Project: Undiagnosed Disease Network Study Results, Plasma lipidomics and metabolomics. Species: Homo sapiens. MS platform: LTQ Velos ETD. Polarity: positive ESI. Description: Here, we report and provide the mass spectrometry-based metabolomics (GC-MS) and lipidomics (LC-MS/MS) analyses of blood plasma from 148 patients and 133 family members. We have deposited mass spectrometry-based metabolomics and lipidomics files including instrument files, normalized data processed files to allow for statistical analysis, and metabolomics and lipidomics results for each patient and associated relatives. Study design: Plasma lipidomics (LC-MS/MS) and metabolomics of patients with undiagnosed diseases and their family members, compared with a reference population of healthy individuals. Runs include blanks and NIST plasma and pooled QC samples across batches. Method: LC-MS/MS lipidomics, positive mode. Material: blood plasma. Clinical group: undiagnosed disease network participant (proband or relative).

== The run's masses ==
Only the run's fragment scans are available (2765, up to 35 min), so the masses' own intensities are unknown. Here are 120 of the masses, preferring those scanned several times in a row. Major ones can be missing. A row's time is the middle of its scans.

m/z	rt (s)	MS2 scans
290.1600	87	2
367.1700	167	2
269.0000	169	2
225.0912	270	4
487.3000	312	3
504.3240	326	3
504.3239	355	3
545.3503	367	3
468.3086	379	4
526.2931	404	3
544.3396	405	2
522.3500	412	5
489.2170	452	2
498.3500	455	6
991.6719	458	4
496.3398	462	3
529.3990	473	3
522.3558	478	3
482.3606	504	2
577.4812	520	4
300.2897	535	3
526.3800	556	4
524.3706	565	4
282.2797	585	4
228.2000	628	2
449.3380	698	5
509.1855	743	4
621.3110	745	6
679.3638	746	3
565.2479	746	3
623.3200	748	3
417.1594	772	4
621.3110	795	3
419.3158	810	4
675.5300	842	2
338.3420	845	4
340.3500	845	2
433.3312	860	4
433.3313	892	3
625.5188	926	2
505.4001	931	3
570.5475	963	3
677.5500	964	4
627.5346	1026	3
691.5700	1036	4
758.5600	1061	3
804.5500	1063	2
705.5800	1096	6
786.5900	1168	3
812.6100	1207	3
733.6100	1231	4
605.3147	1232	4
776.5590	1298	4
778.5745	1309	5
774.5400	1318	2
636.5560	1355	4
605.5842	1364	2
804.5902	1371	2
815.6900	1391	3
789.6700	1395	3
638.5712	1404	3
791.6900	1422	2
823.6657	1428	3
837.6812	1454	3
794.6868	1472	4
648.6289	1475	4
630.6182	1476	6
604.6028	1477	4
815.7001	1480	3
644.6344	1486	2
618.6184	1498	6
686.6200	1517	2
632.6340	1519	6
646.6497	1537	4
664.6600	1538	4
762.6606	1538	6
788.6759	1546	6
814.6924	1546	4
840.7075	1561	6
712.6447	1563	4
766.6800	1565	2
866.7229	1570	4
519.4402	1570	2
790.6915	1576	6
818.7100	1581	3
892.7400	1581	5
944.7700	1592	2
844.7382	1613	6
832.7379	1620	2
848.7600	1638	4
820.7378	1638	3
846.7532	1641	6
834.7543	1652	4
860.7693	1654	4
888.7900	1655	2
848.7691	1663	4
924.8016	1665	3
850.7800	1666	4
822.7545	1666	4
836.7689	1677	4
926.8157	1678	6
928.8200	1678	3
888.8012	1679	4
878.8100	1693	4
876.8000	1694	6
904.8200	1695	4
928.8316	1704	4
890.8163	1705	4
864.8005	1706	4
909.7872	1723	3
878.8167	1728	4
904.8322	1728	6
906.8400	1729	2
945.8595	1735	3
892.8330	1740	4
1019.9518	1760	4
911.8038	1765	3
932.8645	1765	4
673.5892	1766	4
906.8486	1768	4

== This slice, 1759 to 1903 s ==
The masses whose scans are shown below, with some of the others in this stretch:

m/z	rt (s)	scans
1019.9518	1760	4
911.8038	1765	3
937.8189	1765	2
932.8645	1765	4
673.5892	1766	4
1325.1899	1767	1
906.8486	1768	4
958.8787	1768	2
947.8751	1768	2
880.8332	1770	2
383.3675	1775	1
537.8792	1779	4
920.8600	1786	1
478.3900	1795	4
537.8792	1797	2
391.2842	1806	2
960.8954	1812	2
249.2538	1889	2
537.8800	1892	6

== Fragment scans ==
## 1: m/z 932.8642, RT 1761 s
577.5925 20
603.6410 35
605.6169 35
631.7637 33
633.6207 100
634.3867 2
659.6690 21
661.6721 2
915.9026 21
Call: Ion formula probably C59H114NO6+.

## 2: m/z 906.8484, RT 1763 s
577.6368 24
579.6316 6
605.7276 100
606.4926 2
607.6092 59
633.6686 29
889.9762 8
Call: Composition C57H112NO6+; not identified further. This scan alone may not settle the call.

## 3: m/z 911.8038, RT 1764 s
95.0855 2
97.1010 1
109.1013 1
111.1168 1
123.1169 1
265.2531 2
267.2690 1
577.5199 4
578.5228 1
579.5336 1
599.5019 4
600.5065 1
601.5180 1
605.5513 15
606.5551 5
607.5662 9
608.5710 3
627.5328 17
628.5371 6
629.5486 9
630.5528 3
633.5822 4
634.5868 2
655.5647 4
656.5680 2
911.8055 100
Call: Assigned ions: 655.5647 C41H76NaO4+, 627.5328 C39H72NaO4+, 605.5513 C39H73O4+, 599.5019 C37H68NaO4+. Likely formula C57H108O6 ([M+Na]+, ion C57H108NaO6+).

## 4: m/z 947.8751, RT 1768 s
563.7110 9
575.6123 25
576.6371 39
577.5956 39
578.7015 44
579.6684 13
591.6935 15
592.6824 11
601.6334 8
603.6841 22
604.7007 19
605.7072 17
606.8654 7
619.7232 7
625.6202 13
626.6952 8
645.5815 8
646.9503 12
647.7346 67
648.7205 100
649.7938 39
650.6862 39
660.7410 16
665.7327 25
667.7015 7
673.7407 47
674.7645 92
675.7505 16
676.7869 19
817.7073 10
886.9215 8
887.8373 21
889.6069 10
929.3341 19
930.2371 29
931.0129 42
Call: Ion formula probably C59H115N2O6+. This scan alone may not settle the call.

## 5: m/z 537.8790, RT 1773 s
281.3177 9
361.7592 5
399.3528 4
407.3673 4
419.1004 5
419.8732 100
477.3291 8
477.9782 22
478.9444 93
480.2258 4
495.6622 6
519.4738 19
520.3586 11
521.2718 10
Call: Likely inorganic or metal-containing ion.

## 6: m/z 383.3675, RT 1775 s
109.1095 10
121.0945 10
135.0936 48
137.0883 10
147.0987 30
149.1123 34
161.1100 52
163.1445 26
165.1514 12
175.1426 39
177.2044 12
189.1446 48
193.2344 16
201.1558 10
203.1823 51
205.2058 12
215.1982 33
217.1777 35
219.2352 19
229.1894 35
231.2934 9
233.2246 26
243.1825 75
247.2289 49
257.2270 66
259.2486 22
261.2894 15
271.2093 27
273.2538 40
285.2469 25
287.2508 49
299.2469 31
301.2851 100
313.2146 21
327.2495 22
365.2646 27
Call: Composition C28H47+; not identified further. This scan alone may not settle the call.

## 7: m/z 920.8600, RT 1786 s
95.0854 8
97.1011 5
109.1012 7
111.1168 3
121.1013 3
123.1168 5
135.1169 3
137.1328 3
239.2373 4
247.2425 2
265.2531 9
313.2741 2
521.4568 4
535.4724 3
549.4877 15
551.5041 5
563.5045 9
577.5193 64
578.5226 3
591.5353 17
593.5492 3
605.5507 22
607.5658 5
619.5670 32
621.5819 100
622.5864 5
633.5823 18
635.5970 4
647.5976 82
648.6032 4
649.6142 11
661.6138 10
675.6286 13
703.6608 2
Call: triacylglycerol; TG 55:1; C58H110O6; [M+NH4]+.

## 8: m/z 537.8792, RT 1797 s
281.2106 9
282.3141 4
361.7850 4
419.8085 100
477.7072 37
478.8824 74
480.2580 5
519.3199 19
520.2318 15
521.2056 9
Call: Likely inorganic or metal-containing ion. This scan alone may not settle the call.

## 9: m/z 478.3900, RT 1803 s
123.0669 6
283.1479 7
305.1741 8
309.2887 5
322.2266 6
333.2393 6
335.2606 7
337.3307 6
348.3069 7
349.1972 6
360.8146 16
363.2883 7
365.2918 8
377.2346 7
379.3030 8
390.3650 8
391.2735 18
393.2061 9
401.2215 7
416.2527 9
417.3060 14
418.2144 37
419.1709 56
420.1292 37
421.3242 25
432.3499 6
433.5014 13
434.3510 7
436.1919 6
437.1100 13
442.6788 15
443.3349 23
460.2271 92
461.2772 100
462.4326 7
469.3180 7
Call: Ion formula probably C29H52NO4+. This scan alone may not settle the call.

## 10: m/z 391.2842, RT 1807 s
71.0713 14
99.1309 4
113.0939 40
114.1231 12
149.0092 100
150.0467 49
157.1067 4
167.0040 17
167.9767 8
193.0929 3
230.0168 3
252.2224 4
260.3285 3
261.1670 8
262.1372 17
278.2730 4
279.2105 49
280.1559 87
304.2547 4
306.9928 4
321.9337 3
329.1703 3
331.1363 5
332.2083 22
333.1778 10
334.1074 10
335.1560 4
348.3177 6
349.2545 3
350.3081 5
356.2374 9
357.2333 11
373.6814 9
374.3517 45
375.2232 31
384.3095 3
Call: Ion formula probably C24H39O4+. Some main peaks are unassigned, so the spectrum may be mixed.

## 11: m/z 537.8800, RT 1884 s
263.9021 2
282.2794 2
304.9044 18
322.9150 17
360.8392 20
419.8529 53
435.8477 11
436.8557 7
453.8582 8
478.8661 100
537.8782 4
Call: Likely inorganic or metal-containing ion.

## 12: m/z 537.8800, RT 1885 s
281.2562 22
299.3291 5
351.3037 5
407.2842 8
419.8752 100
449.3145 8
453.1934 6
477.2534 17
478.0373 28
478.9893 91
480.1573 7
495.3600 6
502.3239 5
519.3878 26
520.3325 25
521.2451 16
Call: Likely inorganic or metal-containing ion. This scan alone may not settle the call.

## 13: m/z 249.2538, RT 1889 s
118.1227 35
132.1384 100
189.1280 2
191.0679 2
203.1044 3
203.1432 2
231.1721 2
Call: By mass alone: 132.1384 C7H18NO+, 118.1227 C6H16NO+.

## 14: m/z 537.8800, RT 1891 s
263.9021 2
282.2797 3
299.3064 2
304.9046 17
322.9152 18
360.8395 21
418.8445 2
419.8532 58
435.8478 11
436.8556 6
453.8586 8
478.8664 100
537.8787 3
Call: Likely inorganic or metal-containing ion.

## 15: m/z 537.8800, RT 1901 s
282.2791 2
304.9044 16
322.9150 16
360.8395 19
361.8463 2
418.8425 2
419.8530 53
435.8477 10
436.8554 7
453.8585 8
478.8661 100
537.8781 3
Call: Likely inorganic or metal-containing ion.

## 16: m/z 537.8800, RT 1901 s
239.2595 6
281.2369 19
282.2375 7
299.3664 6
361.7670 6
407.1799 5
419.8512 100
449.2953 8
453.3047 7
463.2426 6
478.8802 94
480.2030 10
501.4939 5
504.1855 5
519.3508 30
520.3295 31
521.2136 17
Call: Likely inorganic or metal-containing ion. This scan alone may not settle the call.

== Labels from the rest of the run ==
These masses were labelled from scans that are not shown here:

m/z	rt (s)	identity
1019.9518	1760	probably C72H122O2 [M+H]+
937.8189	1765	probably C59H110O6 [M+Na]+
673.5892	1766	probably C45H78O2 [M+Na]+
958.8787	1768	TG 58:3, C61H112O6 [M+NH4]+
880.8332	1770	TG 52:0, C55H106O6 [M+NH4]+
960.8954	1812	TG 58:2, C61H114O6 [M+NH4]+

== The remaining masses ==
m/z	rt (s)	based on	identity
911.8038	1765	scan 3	probably C57H108O6 [M+Na]+
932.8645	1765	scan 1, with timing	probably [M+NH4]+ of the molecule that gives 937.8189 (C59H110O6)
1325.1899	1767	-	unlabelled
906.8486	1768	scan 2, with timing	probably [M+NH4]+ of the molecule that gives 911.8038 (C57H108O6)
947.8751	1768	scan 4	tentatively C59H115N2O6+
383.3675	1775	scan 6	probably C28H47+
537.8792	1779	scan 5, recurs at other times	probably an inorganic or metal-containing ion (perhaps background, or a peak's tail)
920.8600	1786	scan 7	TG 55:1, C58H110O6 [M+NH4]+
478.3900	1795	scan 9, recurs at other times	tentatively C29H52NO4+ (perhaps background, or a peak's tail)
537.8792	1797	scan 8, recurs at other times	probably an inorganic or metal-containing ion (perhaps background, or a peak's tail)
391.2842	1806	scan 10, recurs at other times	tentatively C24H39O4+ (the spectrum may be mixed) (perhaps background, or a peak's tail)
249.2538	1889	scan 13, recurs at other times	unlabelled (perhaps background, or a peak's tail)
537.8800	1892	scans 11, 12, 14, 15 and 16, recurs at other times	probably an inorganic or metal-containing ion (perhaps background, or a peak's tail)

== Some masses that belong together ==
- At 1765 s, 2 masses probably come from one molecule, C57H108O6: 911.8038 [M+Na]+ and 906.8486 [M+NH4]+.
- At 1765 s, 2 masses probably come from one molecule, C59H110O6: 937.8189 [M+Na]+ and 932.8645 [M+NH4]+.